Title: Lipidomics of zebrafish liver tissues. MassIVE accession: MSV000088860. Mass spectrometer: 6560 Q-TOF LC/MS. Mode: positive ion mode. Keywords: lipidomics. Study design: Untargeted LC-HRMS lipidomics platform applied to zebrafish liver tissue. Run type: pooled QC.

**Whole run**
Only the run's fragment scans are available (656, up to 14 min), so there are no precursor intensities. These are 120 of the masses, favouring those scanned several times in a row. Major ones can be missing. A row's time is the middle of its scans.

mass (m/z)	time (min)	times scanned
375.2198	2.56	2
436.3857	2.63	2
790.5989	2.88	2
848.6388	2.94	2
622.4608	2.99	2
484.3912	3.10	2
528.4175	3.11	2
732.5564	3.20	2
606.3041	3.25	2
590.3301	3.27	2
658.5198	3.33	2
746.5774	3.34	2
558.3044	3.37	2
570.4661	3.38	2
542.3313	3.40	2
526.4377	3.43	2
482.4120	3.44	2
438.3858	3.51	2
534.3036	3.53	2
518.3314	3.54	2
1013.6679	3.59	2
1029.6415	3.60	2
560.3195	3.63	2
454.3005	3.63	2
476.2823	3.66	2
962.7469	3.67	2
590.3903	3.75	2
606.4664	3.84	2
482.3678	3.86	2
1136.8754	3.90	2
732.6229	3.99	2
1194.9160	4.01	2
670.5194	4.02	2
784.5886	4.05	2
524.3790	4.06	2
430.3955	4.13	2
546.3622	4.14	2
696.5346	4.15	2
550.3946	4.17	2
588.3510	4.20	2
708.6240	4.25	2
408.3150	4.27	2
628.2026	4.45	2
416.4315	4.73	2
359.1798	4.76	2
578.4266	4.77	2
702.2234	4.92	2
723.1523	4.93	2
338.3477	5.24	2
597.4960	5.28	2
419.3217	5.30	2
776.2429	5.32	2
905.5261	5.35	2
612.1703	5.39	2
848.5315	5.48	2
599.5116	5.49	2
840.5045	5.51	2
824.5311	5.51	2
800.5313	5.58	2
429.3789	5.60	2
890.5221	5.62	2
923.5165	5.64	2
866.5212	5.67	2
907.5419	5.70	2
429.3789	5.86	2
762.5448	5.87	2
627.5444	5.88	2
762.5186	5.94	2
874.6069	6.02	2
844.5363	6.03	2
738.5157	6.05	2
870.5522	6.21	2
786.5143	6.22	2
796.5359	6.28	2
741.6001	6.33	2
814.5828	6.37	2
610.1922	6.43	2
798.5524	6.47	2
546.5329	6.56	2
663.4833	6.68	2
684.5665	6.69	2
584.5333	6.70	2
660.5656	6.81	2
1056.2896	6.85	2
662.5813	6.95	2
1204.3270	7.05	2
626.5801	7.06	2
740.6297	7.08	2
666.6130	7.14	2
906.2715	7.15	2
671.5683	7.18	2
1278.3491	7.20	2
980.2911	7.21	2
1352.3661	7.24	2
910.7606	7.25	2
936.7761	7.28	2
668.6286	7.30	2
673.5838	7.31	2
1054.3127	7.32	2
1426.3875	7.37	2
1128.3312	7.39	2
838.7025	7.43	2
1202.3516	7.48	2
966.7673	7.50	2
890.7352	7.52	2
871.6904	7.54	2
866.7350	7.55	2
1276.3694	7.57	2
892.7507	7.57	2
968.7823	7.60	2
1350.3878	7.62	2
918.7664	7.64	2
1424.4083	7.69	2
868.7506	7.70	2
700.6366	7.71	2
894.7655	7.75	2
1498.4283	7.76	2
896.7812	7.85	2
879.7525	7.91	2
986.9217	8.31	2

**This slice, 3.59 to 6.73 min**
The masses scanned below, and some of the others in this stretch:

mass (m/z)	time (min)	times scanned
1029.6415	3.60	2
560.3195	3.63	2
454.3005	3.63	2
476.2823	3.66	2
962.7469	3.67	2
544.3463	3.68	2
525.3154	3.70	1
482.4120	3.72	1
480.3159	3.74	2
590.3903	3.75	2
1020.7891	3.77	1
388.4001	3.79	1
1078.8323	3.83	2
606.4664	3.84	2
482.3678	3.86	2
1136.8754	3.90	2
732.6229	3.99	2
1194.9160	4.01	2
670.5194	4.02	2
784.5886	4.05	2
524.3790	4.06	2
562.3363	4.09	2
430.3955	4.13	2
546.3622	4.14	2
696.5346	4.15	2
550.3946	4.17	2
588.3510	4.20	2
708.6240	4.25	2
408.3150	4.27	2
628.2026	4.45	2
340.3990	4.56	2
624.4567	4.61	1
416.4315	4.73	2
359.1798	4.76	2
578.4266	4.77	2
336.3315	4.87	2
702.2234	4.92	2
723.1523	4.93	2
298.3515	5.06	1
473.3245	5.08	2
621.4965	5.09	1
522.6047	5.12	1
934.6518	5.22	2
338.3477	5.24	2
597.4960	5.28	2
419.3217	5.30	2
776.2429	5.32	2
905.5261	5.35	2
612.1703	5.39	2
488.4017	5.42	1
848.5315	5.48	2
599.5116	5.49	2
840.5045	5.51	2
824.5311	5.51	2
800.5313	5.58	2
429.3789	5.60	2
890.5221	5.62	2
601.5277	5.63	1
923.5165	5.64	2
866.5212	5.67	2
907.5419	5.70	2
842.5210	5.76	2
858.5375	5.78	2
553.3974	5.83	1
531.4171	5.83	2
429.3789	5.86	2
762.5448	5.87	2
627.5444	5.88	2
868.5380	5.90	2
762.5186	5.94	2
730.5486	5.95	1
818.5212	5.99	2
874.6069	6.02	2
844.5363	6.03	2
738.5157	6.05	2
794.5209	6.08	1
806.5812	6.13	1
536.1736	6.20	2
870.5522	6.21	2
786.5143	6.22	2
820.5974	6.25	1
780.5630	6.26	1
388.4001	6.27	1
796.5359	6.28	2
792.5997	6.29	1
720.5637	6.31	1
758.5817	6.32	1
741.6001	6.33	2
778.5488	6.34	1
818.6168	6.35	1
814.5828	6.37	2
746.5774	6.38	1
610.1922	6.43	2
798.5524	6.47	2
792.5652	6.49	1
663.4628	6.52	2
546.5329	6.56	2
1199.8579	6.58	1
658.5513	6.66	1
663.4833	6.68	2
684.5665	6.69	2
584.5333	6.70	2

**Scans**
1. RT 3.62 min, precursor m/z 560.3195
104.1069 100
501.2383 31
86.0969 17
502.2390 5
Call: Assigned ions: 501.2383 C23H43KO7P+, 104.1069 C5H14NO+, 86.0969 C5H12N+. Likely the lipid LPC 18:1 (C26H52NO7P, [M+K]+).

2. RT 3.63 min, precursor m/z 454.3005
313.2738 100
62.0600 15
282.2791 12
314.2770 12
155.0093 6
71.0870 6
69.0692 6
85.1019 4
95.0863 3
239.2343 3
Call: Fragment formulas: 313.2738 C19H37O3+, 282.2791 C18H36NO+, 155.0093 C3H8O5P+, 85.1019 C6H13+, 69.0692 C5H9+, 62.0600 C2H8NO+. Likely the lipid LPE 16:0 (C21H44NO7P, [M+H]+).

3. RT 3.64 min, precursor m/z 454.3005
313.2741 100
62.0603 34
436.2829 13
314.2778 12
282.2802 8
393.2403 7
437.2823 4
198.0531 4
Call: Assigned ions: 313.2741 C19H37O3+, 62.0603 C2H8NO+. A weak lead: LPE 16:0, C21H44NO7P, [M+H]+.

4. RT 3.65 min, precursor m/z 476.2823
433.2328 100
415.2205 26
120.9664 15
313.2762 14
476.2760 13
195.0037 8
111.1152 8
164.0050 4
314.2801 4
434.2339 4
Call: Comes out with scan 2, and the two masses fit one molecule, C21H44NO7P, as [M+H]+ there and [M+Na]+ here. Fragments: 433.2328 C19H39NaO7P+, 415.2205 C19H37NaO6P+. A weak lead: LPE 16:0, C21H44NO7P, [M+Na]+.

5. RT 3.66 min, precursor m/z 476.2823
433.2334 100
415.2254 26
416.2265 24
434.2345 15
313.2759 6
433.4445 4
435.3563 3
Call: Appears at about the same time as scan 2, and the two masses fit one molecule, C21H44NO7P, as [M+H]+ there and [M+Na]+ here. Going by this scan only: Ranked ion formulas (unconfirmed): C23H43NO7P+, score 0.13.

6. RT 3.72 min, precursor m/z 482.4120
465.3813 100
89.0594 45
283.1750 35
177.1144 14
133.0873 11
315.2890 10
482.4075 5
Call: Precursor loses NH3 to 465.3813. Ion C25H56NO7+, likely [M+NH4]+ of C25H52O7; structure open.

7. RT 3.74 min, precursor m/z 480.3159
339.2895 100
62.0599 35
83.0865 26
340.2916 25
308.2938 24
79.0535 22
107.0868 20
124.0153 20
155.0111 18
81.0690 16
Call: Composition C23H47NO7P+; not identified further. Class: Glycerophospholipids. This scan alone may not settle the call.

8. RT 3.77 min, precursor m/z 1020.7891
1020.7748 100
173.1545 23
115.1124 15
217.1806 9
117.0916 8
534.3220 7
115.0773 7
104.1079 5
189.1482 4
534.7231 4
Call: By mass alone: 173.1545 C10H21O2+, 117.0916 C6H13O2+, 115.1124 C7H15O+, 104.1079 C5H14NO+. Often a marker: 104.1079 (choline); isomers are possible.

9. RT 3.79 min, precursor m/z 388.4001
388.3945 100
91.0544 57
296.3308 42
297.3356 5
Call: Peaks explained: 296.3308 C20H42N+, 91.0544 C7H7+. Likely N-Benzyldimethylstearyl ammonium, CCCCCCCCCCCCCCCCCC[N+](C)(C)Cc1ccccc1 or a close isomer (C27H50N, [M]+). Class: Benzene and substituted derivatives.

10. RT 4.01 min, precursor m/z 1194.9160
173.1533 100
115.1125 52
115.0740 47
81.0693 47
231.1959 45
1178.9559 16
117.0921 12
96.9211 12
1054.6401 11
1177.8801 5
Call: By mass alone: 115.1125 C7H15O+, 81.0693 C6H9+.

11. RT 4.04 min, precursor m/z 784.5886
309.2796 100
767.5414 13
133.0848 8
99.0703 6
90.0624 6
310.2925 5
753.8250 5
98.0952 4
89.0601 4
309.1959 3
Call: Peaks explained: 309.2796 C20H37O2+, 133.0848 C6H13O3+. Ion C40H82NO13+, likely [M+NH4]+ of C40H78O13; structure open.
Possible structures for C40H78O13 [M+NH4]+ (probability): CCCCCCCCC=CCCCCCCCC(=O)OCCOCCOCCOCCOCCOCCOCCOCCOCCOCCOCCO (in silico) (0.18); not listed (0.82)

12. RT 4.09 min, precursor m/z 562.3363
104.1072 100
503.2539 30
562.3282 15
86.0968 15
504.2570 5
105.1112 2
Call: By mass alone: 104.1072 C5H14NO+, 86.0968 C5H12N+. Often a marker: 104.1072 (choline); isomers are possible. Ranked ion formulas (unconfirmed): C31H49NO6P+, score 0.12.

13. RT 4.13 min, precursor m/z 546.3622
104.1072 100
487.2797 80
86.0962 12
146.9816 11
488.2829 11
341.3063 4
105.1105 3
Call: Ion C26H54NNaO7P+, likely [M+Na]+ of C26H54NO7P; structure open. Class: Glycerophospholipids.

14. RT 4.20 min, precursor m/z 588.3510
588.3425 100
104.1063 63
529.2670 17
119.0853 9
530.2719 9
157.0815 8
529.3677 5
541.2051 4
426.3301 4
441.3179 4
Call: By mass alone: 119.0853 C9H11+, 104.1063 C5H14NO+. Often a marker: 104.1063 (choline); isomers are possible.

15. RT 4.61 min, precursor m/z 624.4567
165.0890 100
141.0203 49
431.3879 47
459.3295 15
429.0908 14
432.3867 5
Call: Peaks explained: 459.3295 C25H47O7+, 431.3879 C29H51O2+. Composition C35H62NO8+; not identified further. Much of the strong signal is not assigned to this ion.

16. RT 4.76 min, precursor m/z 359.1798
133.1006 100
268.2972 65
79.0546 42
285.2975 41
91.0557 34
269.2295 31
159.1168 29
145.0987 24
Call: By mass alone: 159.1168 C12H15+, 133.1006 C10H13+, 79.0546 C6H7+.

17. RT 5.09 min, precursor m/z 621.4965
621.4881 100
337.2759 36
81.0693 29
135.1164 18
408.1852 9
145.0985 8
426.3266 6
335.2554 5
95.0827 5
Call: By mass alone: 135.1164 C10H15+, 81.0693 C6H9+.

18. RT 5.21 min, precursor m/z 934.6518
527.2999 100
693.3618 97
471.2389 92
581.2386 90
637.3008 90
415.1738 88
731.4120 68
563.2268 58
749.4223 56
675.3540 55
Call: Assigned ions: 693.3618 C40H53O10+, 527.2999 C31H43O7+, 471.2389 C27H35O7+. [M+NH4]+ of C56H84O10; best candidate, uncertain: CC(C)(C)c1cc(CCC(=O)OCC(CO)(COC(=O)CCc2cc(C(C)(C)C)c(O)c(C(C)(C)C)c2)COC(=O)CCc2cc(C(C)(C)C)c(O)c(C(C)(C)C)c2)cc(C(C)(C)C)c1O.

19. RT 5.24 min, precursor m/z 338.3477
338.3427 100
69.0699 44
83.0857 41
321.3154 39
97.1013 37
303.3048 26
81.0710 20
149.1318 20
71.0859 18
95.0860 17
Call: Assigned ions: 321.3154 C22H41O+, 97.1013 C7H13+, 83.0857 C6H11+, 69.0699 C5H9+. Best ion formula, uncertain: C22H44NO+.

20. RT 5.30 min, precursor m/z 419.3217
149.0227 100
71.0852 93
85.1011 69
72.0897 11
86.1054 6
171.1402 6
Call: By mass alone: 85.1011 C6H13+, 71.0852 C5H11+. Ranked ion formulas (unconfirmed): C23H47O4S+, score 0.31; C26H43O4+, score 0.17.

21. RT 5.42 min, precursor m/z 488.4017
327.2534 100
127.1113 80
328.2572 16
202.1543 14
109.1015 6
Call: Assigned product ions: 327.2534 C19H35O4+, 127.1113 C8H15O+, 109.1015 C8H13+. Best ion formula, uncertain: C27H54NO6+.

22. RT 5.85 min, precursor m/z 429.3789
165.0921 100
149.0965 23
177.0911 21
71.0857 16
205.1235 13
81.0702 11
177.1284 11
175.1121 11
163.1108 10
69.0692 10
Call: By mass alone: 149.0965 C10H13O+, 81.0702 C6H9+, 71.0857 C5H11+, 69.0692 C5H9+.

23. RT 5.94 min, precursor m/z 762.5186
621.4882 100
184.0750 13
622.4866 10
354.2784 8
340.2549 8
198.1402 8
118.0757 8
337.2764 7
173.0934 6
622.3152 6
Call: Composition C43H73NO8P+; not identified further. Class: Glycerophospholipids. This scan alone may not settle the call.

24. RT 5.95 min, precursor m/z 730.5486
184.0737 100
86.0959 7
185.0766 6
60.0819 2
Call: Assigned ions: 184.0737 C5H15NO4P+, 86.0959 C5H12N+. Best ion formula, uncertain: C40H77NO8P+. Class: Glycerophospholipids.

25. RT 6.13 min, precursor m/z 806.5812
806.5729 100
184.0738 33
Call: [M+H]+ of PC 38:6, C46H80NO8P.

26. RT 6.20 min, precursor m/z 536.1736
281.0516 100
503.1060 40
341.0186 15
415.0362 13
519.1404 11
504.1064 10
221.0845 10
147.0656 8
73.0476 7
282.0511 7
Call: Reads as siloxane background ion.

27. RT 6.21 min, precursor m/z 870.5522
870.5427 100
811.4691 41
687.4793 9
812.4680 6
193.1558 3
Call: Precursor loses C3H9N to 811.4691. Fragment formulas: 812.4680 C40H72NNaO12P+, 811.4691 C41H73NaO12P+, 193.1558 C11H22NaO+. Tentatively CCCCCCCCCCCCCCCC(=O)OCC(COP(=O)([O-])OCC[N+](C)(C)C)OC(=O)CCCC=CCC1C(O)CC(O)OC1C=CC(O)CCCCC or a related isomer (C44H82NO12P, [M+Na]+). Class: Glycerophospholipids.
Possible structures for C44H82NO12P [M+Na]+ (probability): CCCCCCCCCCCCCCCC(=O)OCC(COP(=O)([O-])OCC[N+](C)(C)C)OC(=O)CCCC=CCC1C(O)CC(O)OC1C=CC(O)CCCCC (0.35); CCCCCCCCCCCCCCCC(=O)OC(COC(=O)CCCC=CCC1C(O)CC(O)OC1C=CC(O)CCCCC)COP(=O)([O-])OCC[N+](C)(C)C (0.10); CCCCCCCCCCCCCCCC(=O)OCC(COP(=O)([O-])OCC[N+](C)(C)C)OC(=O)CCCCC(=O)CC1C(O)CC(O)C1C=CC(O)CCCCC (0.09); CCCCCCCCCCCCCCCC(=O)OC(COC(=O)CCCCC(=O)CC1C(O)CC(O)C1C=CC(O)CCCCC)COP(=O)([O-])OCC[N+](C)(C)C (0.04); not listed (0.42)

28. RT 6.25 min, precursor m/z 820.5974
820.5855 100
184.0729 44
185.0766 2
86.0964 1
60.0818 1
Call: Ion C47H83NO8P+, likely [M+H]+ of C47H82NO8P; structure open. Class: Glycerophospholipids.

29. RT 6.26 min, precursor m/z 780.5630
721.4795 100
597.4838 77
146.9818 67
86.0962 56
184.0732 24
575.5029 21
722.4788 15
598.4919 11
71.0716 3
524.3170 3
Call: Peaks explained: 721.4795 C39H71NaO8P+, 146.9818 C2H5NaO4P+, 86.0962 C5H12N+. Ion C42H80NNaO8P+, likely [M+Na]+ of C42H80NO8P; structure open. Class: Glycerophospholipids.

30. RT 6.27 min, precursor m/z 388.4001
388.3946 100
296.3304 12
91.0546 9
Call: Fragment formulas: 296.3304 C20H42N+, 91.0546 C7H7+. N-Benzyldimethylstearyl ammonium, CCCCCCCCCCCCCCCCCC[N+](C)(C)Cc1ccccc1 or a close isomer (C27H50N, [M]+). Class: Benzene and substituted derivatives.

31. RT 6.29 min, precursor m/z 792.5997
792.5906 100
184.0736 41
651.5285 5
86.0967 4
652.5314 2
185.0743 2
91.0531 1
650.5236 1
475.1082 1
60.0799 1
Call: Assigned product ions: 184.0736 C5H15NO4P+, 86.0967 C5H12N+. Level 3: PC O-38:6 | C46H82NO7P | [M+H]+.

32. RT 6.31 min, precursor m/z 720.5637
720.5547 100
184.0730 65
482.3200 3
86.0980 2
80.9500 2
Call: Lipid: PC 31:0 (C39H78NO8P, [M+H]+).

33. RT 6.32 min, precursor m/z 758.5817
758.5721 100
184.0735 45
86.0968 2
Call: Comes out with scan 29, and the two masses fit one molecule, C42H80NO8P, as [M+Na]+ there and [M+H]+ here. [M+H]+ of PC 34:2, C42H80NO8P.

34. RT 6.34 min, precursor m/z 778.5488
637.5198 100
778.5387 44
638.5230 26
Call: [M+H]+ of PE 39:6, C44H76NO8P (rule-based lipid annotation).

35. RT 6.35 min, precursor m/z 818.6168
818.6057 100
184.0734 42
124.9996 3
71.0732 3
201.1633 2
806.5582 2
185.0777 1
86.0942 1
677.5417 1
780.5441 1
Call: Assigned ions: 201.1633 C15H21+, 184.0734 C5H15NO4P+, 124.9996 C2H6O4P+. Lipid: PC O-40:7 (C48H84NO7P, [M+H]+).

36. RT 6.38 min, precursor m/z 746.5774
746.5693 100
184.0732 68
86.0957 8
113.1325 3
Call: Fragment formulas: 184.0732 C5H15NO4P+, 86.0957 C5H12N+. Ion C41H81NO8P+, likely [M+H]+ of C41H80NO8P; structure open. Class: Glycerophospholipids.

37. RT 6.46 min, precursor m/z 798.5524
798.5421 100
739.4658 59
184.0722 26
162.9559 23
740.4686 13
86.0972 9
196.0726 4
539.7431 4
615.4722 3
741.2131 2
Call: Assigned ions: 739.4658 C39H73KO8P+, 162.9559 C2H5KO4P+, 86.0972 C5H12N+. Ion C42H82KNO8P+, likely [M+K]+ of C42H82NO8P; structure open. Class: Glycerophospholipids.

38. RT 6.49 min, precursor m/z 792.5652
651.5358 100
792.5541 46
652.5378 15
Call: Precursor loses C2H8NO4P to 651.5358. Best ion formula, uncertain: C45H79NO8P+. This ion alone may not settle the call.

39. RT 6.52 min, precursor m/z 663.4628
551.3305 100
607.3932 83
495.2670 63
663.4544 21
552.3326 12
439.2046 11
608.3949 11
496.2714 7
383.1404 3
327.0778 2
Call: Precursor loses C4H8 to 607.3932. Fragments: 607.3932 C38H56O4P+, 551.3305 C34H48O4P+, 495.2670 C30H40O4P+. Likely Tris(2,4-di-tert-butylphenyl)phosphate, CC(C)(C)c1ccc(OP(=O)(Oc2ccc(C(C)(C)C)cc2C(C)(C)C)Oc2ccc(C(C)(C)C)cc2C(C)(C)C)c(C(C)(C)C)c1 or a close isomer (C42H63O4P, [M+H]+). Class: Organic phosphoric acids and derivatives.
Possible structures for C42H63O4P [M+H]+ (probability): Tris(2,4-di-tert-butylphenyl)phosphate, CC(C)(C)c1ccc(OP(=O)(Oc2ccc(C(C)(C)C)cc2C(C)(C)C)Oc2ccc(C(C)(C)C)cc2C(C)(C)C)c(C(C)(C)C)c1 (0.41); not listed (0.59)

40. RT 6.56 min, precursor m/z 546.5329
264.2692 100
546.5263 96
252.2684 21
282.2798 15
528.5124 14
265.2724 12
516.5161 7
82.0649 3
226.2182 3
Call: Assigned product ions: 528.5124 C36H66NO+, 282.2798 C18H36NO+, 264.2692 C18H34N+, 252.2684 C17H34N+. Ion C36H68NO2+, likely [M+H-H2O]+ of C36H69NO3; structure open. Class: Sphingolipids.

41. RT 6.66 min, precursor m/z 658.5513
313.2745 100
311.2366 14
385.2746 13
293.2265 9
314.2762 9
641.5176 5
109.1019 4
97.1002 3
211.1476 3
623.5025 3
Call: Assigned ions: 385.2746 C25H37O3+, 313.2745 C19H37O3+, 311.2366 C22H31O+. Ion C41H72NO5+, likely [M+NH4]+ of C41H68O5; structure open. Class: Glycerolipids.

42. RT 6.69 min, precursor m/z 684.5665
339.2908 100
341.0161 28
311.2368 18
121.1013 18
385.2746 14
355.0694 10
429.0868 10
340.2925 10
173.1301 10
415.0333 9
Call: Ion C43H74NO5+, likely [M+NH4]+ of C43H70O5; structure open. Class: Glycerolipids. This scan alone may not settle the call.

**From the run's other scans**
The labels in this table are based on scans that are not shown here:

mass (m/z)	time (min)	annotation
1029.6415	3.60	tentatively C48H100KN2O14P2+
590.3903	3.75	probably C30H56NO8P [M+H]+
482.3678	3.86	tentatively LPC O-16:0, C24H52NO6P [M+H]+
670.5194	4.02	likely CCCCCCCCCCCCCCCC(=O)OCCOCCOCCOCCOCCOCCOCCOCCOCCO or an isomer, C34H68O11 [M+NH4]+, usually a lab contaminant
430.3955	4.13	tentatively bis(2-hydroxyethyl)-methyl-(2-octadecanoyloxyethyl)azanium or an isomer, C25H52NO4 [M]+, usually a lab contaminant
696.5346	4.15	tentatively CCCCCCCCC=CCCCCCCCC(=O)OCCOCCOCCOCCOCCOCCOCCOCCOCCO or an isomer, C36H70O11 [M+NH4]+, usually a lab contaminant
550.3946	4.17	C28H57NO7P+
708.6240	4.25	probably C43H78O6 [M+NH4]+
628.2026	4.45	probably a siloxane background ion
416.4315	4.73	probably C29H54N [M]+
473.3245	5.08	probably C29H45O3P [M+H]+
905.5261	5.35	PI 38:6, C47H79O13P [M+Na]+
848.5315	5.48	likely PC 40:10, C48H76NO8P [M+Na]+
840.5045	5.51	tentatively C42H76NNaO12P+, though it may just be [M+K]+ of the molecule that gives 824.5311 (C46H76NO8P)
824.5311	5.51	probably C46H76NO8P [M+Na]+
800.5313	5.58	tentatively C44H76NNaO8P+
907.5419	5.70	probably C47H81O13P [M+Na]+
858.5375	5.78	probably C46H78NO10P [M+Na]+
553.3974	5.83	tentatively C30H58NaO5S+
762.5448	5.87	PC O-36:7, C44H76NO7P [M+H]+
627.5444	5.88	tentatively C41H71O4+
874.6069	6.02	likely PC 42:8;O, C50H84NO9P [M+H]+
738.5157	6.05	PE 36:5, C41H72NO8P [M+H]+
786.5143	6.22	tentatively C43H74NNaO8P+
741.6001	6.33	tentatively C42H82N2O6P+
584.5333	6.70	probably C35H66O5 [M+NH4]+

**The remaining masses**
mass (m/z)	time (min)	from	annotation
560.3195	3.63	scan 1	likely LPC 18:1, C26H52NO7P [M+K]+
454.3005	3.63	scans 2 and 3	likely LPE 16:0, C21H44NO7P [M+H]+
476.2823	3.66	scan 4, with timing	probably [M+Na]+ of the molecule that gives 454.3005 (likely LPE 16:0)
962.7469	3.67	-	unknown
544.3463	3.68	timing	probably [M+Na]+ of the molecule that gives 560.3195 (likely LPC 18:1)
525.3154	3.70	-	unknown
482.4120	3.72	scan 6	probably C25H52O7 [M+NH4]+
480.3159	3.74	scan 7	probably C23H47NO7P+
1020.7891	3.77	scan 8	unknown
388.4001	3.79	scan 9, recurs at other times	likely N-Benzyldimethylstearyl ammonium or an isomer, C27H50N [M]+, usually a lab contaminant (perhaps background, or a peak's tail)
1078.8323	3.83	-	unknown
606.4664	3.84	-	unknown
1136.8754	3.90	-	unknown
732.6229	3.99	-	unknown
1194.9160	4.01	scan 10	unknown
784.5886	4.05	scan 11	probably C40H78O13 [M+NH4]+
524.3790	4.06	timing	probably [M+H]+ of the molecule that gives 546.3622 (C26H54NO7P)
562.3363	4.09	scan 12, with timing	probably [M+K]+ of the molecule that gives 546.3622 (C26H54NO7P)
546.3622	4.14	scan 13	probably C26H54NO7P [M+Na]+
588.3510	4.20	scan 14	unknown
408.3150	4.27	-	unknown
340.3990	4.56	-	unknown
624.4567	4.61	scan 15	probably C35H62NO8+ (the spectrum may be mixed)
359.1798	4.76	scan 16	unknown
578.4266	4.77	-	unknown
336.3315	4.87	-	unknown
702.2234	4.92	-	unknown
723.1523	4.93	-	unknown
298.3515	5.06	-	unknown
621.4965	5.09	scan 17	unknown
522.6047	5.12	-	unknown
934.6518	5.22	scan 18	tentatively CC(C)(C)c1cc(CCC(=O)OCC(CO)(COC(=O)CCc2cc(C(C)(C)C)c(O)c(C(C)(C)C)c2)COC(=O)CCc2cc(C(C)(C)C)c(O)c(C(C)(C)C)c2)cc(C(C)(C)C)c1O, C56H84O10 [M+NH4]+, usually a lab contaminant
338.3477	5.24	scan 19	tentatively C22H44NO+
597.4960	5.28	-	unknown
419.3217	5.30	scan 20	unknown
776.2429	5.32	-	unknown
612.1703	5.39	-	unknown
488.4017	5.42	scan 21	tentatively C27H54NO6+
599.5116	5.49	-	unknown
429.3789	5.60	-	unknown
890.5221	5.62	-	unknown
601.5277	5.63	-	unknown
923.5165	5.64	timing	probably [M+K]+ of the molecule that gives 907.5419 (C47H81O13P)
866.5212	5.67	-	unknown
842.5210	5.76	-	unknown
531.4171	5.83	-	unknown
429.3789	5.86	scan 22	unknown
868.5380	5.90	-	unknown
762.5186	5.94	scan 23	probably C43H73NO8P+
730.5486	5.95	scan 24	tentatively C40H77NO8P+
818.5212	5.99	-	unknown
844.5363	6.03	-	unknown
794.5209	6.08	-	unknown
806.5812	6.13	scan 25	PC 38:6, C46H80NO8P [M+H]+
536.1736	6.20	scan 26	probably a siloxane background ion
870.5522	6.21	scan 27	tentatively CCCCCCCCCCCCCCCC(=O)OCC(COP(=O)([O-])OCC[N+](C)(C)C)OC(=O)CCCC=CCC1C(O)CC(O)OC1C=CC(O)CCCCC or an isomer, C44H82NO12P [M+Na]+
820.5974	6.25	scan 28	probably C47H82NO8P [M+H]+
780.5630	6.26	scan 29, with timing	probably [M+Na]+ of the molecule that gives 758.5817 (PC 34:2)
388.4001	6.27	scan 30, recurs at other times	N-Benzyldimethylstearyl ammonium or an isomer, C27H50N [M]+, usually a lab contaminant (perhaps background, or a peak's tail)
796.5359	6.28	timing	probably [M+K]+ of the molecule that gives 758.5817 (PC 34:2)
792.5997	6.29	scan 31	PC O-38:6, C46H82NO7P [M+H]+
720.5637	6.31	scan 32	PC 31:0, C39H78NO8P [M+H]+
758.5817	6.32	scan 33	PC 34:2, C42H80NO8P [M+H]+
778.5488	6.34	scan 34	PE 39:6, C44H76NO8P [M+H]+
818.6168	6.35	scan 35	PC O-40:7, C48H84NO7P [M+H]+
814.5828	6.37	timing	probably [M+Na]+ of the molecule that gives 792.5997 (PC O-38:6)
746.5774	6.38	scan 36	probably C41H80NO8P [M+H]+
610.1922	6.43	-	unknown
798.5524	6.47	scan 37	probably C42H82NO8P [M+K]+
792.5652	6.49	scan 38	tentatively C45H79NO8P+
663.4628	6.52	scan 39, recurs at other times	likely Tris(2,4-di-tert-butylphenyl)phosphate or an isomer, C42H63O4P [M+H]+, usually a lab contaminant (perhaps background, or a peak's tail)
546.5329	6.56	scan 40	probably C36H69NO3 [M+H-H2O]+
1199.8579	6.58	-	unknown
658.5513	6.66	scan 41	probably C41H68O5 [M+NH4]+
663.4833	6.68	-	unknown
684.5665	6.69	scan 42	probably C43H70O5 [M+NH4]+

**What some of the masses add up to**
- At 3.63 min, 2 masses probably come from one molecule, likely LPC 18:1 (C26H52NO7P): 560.3195 [M+K]+ and 544.3463 [M+Na]+.
- At 3.63 min, 2 masses probably come from one molecule, likely LPE 16:0 (C21H44NO7P): 454.3005 [M+H]+ and 476.2823 [M+Na]+.
- At 4.14 min, 3 masses probably come from one molecule, C26H54NO7P: 546.3622 [M+Na]+, 524.3790 [M+H]+ and 562.3363 [M+K]+.
- At 5.70 min, 2 masses probably come from one molecule, C47H81O13P: 907.5419 [M+Na]+ and 923.5165 [M+K]+.
- At 6.29 min, 2 masses probably come from one molecule, PC O-38:6 (C46H82NO7P): 792.5997 [M+H]+ and 814.5828 [M+Na]+.
- At 6.32 min, 3 masses probably come from one molecule, PC 34:2 (C42H80NO8P): 758.5817 [M+H]+, 780.5630 [M+Na]+ and 796.5359 [M+K]+.